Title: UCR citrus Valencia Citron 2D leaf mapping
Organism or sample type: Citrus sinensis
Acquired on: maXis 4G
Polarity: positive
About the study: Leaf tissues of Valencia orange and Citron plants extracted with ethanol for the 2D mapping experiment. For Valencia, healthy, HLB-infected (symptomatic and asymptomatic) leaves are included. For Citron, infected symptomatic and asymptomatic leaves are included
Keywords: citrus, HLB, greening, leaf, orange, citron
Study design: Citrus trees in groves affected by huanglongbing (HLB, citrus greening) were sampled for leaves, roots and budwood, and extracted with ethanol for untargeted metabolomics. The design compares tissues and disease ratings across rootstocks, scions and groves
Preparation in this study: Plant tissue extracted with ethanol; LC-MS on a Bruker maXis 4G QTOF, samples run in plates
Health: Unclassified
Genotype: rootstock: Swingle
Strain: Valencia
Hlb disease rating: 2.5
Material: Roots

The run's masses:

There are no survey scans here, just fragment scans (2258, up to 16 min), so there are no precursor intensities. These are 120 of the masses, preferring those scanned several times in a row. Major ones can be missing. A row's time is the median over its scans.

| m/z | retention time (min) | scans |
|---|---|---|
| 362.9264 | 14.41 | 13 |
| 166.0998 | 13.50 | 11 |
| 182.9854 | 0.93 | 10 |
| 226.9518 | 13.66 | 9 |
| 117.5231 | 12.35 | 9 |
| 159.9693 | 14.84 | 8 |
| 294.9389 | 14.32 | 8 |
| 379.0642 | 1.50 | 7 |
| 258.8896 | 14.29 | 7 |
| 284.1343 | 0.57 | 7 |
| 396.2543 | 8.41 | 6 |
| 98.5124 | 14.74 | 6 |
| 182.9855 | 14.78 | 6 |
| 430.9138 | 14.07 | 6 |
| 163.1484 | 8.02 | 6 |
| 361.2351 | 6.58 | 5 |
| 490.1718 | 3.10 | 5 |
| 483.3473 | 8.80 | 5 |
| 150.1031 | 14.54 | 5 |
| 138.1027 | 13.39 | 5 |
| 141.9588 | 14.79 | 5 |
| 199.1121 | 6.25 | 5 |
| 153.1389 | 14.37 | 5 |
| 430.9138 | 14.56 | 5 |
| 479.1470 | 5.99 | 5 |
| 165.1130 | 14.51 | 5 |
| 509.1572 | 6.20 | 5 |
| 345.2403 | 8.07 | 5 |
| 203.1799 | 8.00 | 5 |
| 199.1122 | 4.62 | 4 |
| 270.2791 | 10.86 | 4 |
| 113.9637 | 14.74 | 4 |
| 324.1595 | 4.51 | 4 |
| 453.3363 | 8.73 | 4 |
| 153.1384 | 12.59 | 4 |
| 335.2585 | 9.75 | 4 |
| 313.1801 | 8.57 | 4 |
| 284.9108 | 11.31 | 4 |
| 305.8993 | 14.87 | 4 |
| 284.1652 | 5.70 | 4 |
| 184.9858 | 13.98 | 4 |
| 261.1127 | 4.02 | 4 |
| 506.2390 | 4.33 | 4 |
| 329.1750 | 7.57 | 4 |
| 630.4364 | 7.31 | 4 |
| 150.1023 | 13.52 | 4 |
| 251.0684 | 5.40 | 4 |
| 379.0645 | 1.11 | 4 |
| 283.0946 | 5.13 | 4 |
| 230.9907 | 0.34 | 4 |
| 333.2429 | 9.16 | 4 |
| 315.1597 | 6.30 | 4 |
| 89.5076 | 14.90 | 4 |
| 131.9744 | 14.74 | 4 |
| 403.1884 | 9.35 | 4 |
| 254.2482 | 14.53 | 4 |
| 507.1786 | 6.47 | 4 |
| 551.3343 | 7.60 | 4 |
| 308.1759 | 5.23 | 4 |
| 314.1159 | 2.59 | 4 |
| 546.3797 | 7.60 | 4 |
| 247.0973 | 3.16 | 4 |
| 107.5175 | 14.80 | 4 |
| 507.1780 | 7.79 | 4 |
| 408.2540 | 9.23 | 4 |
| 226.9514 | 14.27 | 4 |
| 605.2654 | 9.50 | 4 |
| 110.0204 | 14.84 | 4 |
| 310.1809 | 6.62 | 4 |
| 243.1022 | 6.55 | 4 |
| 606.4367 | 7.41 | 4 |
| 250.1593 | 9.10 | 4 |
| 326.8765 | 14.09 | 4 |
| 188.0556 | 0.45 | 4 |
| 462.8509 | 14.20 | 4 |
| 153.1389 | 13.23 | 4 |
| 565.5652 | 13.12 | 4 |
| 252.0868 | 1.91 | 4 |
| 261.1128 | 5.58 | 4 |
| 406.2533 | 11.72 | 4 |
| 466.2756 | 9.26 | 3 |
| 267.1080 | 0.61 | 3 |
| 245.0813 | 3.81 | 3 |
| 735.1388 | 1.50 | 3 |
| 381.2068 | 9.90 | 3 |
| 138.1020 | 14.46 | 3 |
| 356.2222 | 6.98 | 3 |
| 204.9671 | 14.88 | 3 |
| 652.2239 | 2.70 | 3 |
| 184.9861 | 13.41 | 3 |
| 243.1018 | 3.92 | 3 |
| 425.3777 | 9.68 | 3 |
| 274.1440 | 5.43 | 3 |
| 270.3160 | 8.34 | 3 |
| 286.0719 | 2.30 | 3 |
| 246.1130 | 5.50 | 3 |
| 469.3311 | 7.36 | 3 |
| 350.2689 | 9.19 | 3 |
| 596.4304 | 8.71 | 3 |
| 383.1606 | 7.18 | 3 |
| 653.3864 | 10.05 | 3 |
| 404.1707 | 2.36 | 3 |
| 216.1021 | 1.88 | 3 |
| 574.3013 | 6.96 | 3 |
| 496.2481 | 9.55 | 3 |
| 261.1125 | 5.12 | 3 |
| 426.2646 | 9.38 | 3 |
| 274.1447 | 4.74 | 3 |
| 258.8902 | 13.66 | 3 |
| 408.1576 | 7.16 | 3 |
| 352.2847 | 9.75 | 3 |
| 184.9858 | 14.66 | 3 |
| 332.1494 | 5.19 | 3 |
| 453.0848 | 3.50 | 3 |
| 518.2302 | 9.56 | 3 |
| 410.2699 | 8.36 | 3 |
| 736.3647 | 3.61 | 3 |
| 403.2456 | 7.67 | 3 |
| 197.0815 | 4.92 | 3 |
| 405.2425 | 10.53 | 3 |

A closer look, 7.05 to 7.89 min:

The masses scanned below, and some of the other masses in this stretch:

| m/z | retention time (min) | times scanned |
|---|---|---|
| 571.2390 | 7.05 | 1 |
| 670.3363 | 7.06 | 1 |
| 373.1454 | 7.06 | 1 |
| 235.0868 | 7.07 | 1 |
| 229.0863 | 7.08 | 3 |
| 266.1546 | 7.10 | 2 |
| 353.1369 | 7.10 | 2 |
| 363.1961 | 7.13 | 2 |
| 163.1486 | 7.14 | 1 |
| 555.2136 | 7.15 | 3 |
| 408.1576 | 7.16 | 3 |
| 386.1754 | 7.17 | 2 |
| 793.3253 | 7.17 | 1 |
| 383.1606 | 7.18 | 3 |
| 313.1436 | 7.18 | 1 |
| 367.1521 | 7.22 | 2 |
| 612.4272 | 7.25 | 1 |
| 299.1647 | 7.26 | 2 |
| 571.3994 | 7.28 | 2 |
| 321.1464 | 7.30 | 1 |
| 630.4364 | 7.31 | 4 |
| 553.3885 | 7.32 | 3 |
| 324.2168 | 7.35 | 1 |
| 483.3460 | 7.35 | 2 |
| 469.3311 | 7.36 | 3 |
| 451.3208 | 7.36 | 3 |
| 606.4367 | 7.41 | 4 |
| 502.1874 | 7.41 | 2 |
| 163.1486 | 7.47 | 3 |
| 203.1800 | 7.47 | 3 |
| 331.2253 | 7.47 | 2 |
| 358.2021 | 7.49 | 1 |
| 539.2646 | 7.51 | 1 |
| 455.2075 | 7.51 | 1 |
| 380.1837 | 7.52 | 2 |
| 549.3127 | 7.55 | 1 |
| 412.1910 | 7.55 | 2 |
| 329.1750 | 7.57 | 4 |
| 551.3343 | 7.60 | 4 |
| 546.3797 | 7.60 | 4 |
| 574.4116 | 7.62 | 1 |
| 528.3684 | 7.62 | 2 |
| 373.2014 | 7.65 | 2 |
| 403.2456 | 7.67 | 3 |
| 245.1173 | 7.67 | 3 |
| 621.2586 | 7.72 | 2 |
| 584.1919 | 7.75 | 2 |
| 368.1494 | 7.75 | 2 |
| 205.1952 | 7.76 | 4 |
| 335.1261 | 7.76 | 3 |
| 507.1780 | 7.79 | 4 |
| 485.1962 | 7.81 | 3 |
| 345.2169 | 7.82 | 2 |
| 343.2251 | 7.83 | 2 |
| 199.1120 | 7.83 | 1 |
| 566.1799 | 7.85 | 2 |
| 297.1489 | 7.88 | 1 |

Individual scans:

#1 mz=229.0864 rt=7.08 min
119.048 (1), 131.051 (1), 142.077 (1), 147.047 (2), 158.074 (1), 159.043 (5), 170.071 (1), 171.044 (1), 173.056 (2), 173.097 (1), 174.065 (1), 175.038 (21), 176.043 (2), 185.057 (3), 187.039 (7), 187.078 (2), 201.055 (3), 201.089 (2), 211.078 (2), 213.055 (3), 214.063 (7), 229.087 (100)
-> C14H13O3+; most likely C14H12O3 as [M+H]+. No structure assigned. Confidence 0.80. Class: Coumarins and derivatives. This scan alone may not settle the call.
Assigned peaks: 119.048: C8H7O+; 171.044: C11H7O2+ loss of C3H6O; 173.097: C12H13O+ loss of C2O2; 175.038: C10H7O3+ loss of C4H6; 187.039: C11H7O3+ loss of C3H6; 201.055: C12H9O3+ loss of C2H4; 213.055: C13H9O3+ loss of CH4; 214.063: C13H10O3+•; 229.087: C14H13O3+ (precursor)
Ranked candidates for C14H12O3 [M+H]+: Seselin, CC1(C)C=Cc2c(ccc3ccc(=O)oc23)O1, p=8%; angenomalin, C=C(C)C1Cc2c(ccc3ccc(=O)oc23)O1, p=7%; not listed, p=85%

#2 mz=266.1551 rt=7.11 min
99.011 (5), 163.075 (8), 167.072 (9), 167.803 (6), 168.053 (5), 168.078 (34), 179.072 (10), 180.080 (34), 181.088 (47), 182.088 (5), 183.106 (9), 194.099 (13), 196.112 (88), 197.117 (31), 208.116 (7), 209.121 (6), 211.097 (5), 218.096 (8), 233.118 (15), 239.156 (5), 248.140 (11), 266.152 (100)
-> Ranked ion formulas (unconfirmed): C18H20NO+ 0.89. Top candidate: [M+H]+ of C18H19NO. If C18H20NO+: fragment formulas: 218.096 C16H12N+, 196.112 C14H14N+, 180.080 C13H10N+.

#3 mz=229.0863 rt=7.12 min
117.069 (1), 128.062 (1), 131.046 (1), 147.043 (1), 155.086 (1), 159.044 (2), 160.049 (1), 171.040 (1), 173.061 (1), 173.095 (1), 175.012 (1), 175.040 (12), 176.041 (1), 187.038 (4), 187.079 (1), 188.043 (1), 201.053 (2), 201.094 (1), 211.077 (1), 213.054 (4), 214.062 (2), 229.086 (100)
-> C14H13O3+; most likely C14H12O3 as [M+H]+. No structure assigned. Confidence 0.80. Class: Coumarins and derivatives. This scan alone may not settle the call.
Assigned peaks: 117.069: C9H9+; 155.086: C12H11+ loss of C2H2O3; 159.044: C10H7O2+ loss of C4H6O; 173.061: C11H9O2+ loss of C3H4O; 175.040: C10H7O3+ loss of C4H6; 213.054: C13H9O3+ loss of CH4; 214.062: C13H10O3+•; 229.086: C14H13O3+ (precursor)
Ranked candidates for C14H12O3 [M+H]+: Seselin, CC1(C)C=Cc2c(ccc3ccc(=O)oc23)O1, p=8%; angenomalin, C=C(C)C1Cc2c(ccc3ccc(=O)oc23)O1, p=7%; not listed, p=85%

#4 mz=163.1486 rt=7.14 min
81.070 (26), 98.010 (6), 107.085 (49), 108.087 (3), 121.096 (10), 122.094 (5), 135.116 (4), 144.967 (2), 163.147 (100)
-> Ion formula C12H19+; adduct and structure open. This scan alone may not settle the call. Confidence 0.98.
Assigned peaks: 81.070: C6H9+ loss of C6H10; 107.085: C8H11+ loss of C4H8; 135.116: C10H15+ loss of C2H4; 163.147: C12H19+ (precursor)

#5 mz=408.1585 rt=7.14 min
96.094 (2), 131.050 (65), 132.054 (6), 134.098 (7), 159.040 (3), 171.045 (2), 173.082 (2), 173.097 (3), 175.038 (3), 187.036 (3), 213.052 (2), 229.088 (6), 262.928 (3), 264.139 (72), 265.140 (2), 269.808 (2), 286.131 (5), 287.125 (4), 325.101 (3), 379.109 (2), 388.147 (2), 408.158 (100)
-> C25H23NNaO3+; most likely C25H23NO3 as [M+Na]+. No structure assigned. This ion alone may not settle the call. Confidence 0.78.
Assigned peaks: 264.139: C18H18NO+; 408.158: C25H23NNaO3+ (precursor)

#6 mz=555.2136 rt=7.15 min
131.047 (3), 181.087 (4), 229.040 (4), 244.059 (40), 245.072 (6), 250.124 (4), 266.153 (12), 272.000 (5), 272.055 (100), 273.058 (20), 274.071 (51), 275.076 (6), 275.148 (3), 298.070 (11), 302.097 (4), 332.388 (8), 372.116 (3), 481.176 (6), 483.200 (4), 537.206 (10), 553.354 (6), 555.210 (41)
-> Ranked ion formulas (unconfirmed): C24H35N4O9S+ 0.12.

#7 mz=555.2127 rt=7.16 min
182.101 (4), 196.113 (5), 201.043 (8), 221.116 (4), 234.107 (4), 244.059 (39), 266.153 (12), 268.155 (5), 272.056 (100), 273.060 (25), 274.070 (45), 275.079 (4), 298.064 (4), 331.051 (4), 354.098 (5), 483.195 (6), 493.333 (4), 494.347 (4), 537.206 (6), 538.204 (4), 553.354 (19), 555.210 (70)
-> Ranked ion formulas (unconfirmed): C24H35N4O9S+ 0.14.

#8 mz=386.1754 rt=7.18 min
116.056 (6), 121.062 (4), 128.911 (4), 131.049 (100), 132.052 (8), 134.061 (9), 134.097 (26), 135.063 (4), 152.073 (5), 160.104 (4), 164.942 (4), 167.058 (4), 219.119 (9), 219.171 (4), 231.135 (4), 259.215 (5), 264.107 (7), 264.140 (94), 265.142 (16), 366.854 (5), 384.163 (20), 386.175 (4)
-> Comes out with scan 5, and the two masses fit one molecule, C25H23NO3, as [M+Na]+ there and [M+H]+ here. The ion is then C25H24NO3+.

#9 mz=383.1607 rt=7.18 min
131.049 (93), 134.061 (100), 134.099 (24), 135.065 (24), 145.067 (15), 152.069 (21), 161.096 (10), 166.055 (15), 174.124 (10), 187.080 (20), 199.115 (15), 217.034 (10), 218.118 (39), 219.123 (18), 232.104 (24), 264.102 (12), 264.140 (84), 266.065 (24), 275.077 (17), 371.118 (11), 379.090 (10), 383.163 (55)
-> Tentative composition C21H23N2O5+.

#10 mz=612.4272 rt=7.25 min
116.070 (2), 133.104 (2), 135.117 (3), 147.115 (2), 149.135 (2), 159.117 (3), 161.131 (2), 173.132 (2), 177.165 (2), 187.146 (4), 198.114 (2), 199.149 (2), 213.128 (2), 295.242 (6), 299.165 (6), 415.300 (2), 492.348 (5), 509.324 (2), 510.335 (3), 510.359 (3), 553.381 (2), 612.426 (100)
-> Ion formula C37H58NO6+; adduct and structure open. Confidence 0.94.
Assigned peaks: 135.117: C10H15+; 159.117: C12H15+; 198.114: C10H16NO3+; 199.149: C15H19+; 213.128: C15H17O+; 295.242: C22H31+; 299.165: C19H23O3+; 492.348: C32H46NO3+; 510.335: C32H46O5+•; 510.359: C32H48NO4+; 612.426: C37H58NO6+ (precursor)

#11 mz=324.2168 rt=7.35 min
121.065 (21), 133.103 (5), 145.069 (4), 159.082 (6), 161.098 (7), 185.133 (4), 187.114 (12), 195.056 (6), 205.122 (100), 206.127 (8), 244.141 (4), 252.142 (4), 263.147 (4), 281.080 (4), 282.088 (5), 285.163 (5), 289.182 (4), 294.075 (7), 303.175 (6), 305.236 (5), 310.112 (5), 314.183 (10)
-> Ion formula C18H30NO4+; adduct and structure open. Confidence 0.98.
Assigned peaks: 121.065: C8H9O+; 205.122: C13H17O2+

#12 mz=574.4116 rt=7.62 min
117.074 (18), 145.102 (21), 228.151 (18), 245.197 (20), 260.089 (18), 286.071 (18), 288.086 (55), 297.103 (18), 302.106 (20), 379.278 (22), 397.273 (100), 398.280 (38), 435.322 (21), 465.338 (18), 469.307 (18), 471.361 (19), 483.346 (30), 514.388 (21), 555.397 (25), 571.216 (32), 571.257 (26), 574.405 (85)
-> Fragments with one fitting formula: 145.102 C11H13+.

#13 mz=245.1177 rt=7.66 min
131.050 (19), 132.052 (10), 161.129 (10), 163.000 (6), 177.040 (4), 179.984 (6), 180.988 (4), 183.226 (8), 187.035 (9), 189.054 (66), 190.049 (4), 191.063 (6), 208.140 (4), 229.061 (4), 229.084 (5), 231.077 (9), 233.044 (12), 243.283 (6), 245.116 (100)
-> Precursor loses C4H8 to 189.054.

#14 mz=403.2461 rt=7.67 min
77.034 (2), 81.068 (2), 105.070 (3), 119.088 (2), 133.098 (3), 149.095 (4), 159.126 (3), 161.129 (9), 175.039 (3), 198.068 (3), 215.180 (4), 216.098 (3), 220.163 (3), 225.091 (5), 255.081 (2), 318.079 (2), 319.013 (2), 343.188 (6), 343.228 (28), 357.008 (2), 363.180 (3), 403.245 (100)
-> C22H36NaO5+; most likely C22H36O5 as [M+Na]+. No structure assigned. Confidence 0.80.
Assigned peaks: 105.070: C8H9+; 149.095: C10H13O+; 175.039: C10H7O3+; 215.180: C16H23+; 343.188: C19H28NaO4+ loss of C3H8O; 343.228: C22H31O3+; 403.245: C22H36NaO5+ (precursor)

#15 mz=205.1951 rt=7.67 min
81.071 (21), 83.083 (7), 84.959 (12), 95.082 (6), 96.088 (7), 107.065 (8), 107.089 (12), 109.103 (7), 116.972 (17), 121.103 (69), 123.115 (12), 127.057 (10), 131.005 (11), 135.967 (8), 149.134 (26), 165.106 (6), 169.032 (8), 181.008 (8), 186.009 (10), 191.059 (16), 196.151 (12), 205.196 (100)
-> Ion formula C15H25+; adduct and structure open. Much of the strong signal is not assigned to this ion.

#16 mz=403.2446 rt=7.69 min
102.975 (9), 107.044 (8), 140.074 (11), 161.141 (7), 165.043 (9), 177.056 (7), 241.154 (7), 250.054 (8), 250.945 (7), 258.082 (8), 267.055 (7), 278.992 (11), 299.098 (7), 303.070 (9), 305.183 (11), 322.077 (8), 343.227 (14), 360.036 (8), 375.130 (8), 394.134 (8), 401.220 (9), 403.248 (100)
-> Tentative composition C22H36NaO5+. This scan alone may not settle the call.

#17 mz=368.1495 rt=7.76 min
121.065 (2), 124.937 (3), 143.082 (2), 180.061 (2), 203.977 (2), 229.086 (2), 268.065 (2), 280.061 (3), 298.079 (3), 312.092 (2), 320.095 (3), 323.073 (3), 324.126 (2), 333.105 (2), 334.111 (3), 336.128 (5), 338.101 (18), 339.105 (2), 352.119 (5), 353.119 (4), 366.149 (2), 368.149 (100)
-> Tentative composition C21H22NO5+.

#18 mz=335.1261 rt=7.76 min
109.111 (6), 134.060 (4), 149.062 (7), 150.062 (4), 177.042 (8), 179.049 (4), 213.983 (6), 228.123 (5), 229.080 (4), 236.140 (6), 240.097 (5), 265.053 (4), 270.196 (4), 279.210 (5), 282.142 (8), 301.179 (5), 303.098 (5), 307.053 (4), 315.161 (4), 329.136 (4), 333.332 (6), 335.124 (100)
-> Ion formula C19H20NaO4+; adduct and structure open. This ion alone may not settle the call.

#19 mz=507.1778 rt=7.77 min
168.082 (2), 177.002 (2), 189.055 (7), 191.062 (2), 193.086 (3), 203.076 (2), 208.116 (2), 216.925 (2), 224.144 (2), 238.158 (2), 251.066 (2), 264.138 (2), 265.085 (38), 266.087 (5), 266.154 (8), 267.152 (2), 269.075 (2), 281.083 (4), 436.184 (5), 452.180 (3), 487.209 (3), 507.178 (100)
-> Tentative composition C30H28NaO6+. This scan alone may not settle the call. Confidence 0.84.
Assigned peaks: 189.055: C11H9O3+; 193.086: C11H13O3+; 265.085: C15H14NaO3+; 507.178: C30H28NaO6+ (precursor)

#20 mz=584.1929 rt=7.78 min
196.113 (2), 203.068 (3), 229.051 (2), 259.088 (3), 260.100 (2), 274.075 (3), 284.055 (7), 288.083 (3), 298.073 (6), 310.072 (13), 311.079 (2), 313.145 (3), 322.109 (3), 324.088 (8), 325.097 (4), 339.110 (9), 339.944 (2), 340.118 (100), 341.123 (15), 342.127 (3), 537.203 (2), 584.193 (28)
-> [M+H]+ of C33H29NO9; a weak lead is Cn1c2c(OC3c4c(ccc5ccc(=O)oc45)OC(C)(C)C3O)c(O)ccc2c(=O)c2c(O)cc3c(c21)C=CC(C)(C)O3 or something close to it. Confidence 0.52. Class: Quinolines and derivatives.
Assigned peaks: 284.055: C15H10NO5+; 310.072: C17H12NO5+; 324.088: C18H14NO5+; 340.118: C19H18NO5+; 584.193: C33H30NO9+ (precursor)
Ranked candidates for C33H29NO9 [M+H]+: Cn1c2c(OC3c4c(ccc5ccc(=O)oc45)OC(C)(C)C3O)c(O)ccc2c(=O)c2c(O)cc3c(c21)C=CC(C)(C)O3, p=41%; not listed, p=59%

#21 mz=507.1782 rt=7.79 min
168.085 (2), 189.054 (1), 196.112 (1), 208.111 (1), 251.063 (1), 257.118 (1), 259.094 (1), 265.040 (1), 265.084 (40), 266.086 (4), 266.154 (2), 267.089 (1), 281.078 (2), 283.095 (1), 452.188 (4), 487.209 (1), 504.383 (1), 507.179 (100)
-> Tentative composition C30H28NaO6+. Confidence 0.86.
Assigned peaks: 265.084: C15H14NaO3+; 281.078: C15H14NaO4+; 507.179: C30H28NaO6+ (precursor)

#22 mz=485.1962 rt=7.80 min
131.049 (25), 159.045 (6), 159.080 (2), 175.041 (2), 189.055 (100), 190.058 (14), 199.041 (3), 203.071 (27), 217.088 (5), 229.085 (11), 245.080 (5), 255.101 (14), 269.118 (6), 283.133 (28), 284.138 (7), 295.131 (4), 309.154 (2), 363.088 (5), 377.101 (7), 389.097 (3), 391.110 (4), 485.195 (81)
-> C30H29O6+; most likely C30H28O6 as [M+H]+. No structure assigned. Confidence 0.88.
Assigned peaks: 131.049: C9H7O+; 159.045: C10H7O2+; 189.055: C11H9O3+; 203.071: C12H11O3+; 269.118: C17H17O3+; 283.133: C18H19O3+; 363.088: C21H15O6+; 485.195: C30H29O6+ (precursor)

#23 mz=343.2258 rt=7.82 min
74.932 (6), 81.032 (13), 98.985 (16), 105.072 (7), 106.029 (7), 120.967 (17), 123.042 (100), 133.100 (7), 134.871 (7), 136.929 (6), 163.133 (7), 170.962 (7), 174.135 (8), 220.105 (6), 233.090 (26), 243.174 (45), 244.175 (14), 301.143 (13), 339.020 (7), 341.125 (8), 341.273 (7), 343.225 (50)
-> Tentative composition C20H32NaO3+. Confidence 0.58.
Assigned peaks: 81.032: C3H6NaO+; 123.042: C5H8NaO2+; 163.133: C8H19O3+; 243.174: C17H23O+; 343.225: C20H32NaO3+ (precursor)

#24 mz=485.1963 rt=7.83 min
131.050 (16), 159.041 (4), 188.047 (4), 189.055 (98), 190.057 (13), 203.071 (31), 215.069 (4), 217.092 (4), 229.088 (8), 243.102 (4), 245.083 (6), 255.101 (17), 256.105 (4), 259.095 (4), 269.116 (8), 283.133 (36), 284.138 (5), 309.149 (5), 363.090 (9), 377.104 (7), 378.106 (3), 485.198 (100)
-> Ion formula C30H29O6+; adduct and structure open. Confidence 0.93. Class: Coumarins and derivatives. This scan alone may not settle the call.
Assigned peaks: 131.050: C9H7O+; 189.055: C11H9O3+; 203.071: C12H11O3+; 283.133: C18H19O3+; 309.149: C20H21O3+; 485.198: C30H29O6+ (precursor)
Ranked candidates for C30H28O6 [M+H]+: Thamnosin, COc1cc2oc(=O)ccc2cc1C=CC1(C)CCC(C)=CC1c1cc2ccc(=O)oc2cc1OC, p=6%; C=C(C)C1C(c2c(OC)ccc3ccc(=O)oc23)C=C(C)CC1c1c(OC)ccc2ccc(=O)oc12, p=4%; COc1ccc2ccc(=O)oc2c1C=CC1(C)CCC(C)=CC1c1c(OC)ccc2ccc(=O)oc12, p=4%; not listed, p=86%

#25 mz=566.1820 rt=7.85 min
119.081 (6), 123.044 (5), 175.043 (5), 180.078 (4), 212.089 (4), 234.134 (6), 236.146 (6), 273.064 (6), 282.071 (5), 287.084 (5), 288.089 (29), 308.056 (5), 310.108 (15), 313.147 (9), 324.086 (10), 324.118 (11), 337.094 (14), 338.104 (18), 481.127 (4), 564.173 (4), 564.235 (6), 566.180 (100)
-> Tentative composition C33H28NO8+. This ion alone may not settle the call.

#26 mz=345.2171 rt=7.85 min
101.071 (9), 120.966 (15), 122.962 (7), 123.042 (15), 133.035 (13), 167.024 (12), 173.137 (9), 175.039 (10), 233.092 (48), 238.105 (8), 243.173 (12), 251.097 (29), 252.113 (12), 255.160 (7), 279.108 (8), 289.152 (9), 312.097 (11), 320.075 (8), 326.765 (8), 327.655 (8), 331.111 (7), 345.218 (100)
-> Tentative composition C16H35NaO4P+.

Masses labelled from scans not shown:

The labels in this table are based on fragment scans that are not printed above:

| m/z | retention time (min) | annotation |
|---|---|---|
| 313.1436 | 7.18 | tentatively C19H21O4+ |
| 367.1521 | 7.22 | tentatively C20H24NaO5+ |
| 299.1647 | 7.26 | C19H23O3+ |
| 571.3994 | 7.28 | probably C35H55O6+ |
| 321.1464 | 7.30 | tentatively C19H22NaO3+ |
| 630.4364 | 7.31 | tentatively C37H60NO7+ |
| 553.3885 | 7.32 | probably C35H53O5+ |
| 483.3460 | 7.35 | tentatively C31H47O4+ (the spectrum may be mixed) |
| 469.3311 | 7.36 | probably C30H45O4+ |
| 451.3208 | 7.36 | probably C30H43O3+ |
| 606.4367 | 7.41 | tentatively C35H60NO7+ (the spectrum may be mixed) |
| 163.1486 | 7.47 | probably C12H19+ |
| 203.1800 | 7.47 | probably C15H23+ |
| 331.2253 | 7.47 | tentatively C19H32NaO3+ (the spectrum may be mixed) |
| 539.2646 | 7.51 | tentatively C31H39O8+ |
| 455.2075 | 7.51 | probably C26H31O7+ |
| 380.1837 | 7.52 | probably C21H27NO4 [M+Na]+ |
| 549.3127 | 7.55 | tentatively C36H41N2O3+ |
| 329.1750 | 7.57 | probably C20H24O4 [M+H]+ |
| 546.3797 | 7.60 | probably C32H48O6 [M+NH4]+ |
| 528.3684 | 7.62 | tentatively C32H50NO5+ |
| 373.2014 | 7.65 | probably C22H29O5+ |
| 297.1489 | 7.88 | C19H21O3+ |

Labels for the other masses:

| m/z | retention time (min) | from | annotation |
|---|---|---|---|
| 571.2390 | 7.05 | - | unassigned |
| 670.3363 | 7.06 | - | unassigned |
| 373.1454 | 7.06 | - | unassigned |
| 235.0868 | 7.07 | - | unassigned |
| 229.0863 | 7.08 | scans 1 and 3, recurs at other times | probably C14H12O3 [M+H]+ (perhaps background, or a peak's tail) |
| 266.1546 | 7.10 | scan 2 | unassigned |
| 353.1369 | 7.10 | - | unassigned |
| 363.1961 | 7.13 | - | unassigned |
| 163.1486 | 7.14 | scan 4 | probably C12H19+ |
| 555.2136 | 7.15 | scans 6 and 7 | unassigned |
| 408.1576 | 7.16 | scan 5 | probably C25H23NO3 [M+Na]+ |
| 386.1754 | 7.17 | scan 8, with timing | probably [M+H]+ of the molecule that gives 408.1576 (C25H23NO3) |
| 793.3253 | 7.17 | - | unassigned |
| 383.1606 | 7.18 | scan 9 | tentatively C21H23N2O5+ |
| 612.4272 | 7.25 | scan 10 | C37H58NO6+ |
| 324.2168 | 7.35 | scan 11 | C18H30NO4+ |
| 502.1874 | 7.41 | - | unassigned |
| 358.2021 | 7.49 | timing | probably [M+H]+ of the molecule that gives 380.1837 (C21H27NO4) |
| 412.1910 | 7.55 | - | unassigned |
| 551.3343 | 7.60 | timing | probably [M+Na]+ of the molecule that gives 546.3797 (C32H48O6) |
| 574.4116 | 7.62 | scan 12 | unassigned |
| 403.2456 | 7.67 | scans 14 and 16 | probably C22H36O5 [M+Na]+ |
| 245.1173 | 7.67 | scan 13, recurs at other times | unassigned (perhaps background, or a peak's tail) |
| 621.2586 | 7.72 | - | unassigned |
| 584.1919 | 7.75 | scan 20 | tentatively Cn1c2c(OC3c4c(ccc5ccc(=O)oc45)OC(C)(C)C3O)c(O)ccc2c(=O)c2c(O)cc3c(c21)C=CC(C)(C)O3 or an isomer, C33H29NO9 [M+H]+ |
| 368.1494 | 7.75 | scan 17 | tentatively C21H22NO5+ |
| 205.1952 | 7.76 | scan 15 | probably C15H25+ (the spectrum may be mixed) |
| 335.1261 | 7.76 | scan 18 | probably C19H20NaO4+ |
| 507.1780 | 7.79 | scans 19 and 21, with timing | probably [M+Na]+ of the molecule that gives 485.1962 (C30H28O6) |
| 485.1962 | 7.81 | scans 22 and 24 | probably C30H28O6 [M+H]+ |
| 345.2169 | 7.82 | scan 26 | tentatively C16H35NaO4P+ |
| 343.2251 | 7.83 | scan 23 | tentatively C20H32NaO3+ |
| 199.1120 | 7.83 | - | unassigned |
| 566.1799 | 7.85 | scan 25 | tentatively C33H28NO8+ |

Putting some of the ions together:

- At 7.16 min, 2 masses probably come from one molecule, C25H23NO3: 408.1576 [M+Na]+ and 386.1754 [M+H]+.
- At 7.52 min, 2 masses probably come from one molecule, C21H27NO4: 380.1837 [M+Na]+ and 358.2021 [M+H]+.
- At 7.60 min, 2 masses probably come from one molecule, C32H48O6: 546.3797 [M+NH4]+ and 551.3343 [M+Na]+.
- At 7.81 min, 2 masses probably come from one molecule, C30H28O6: 485.1962 [M+H]+ and 507.1780 [M+Na]+.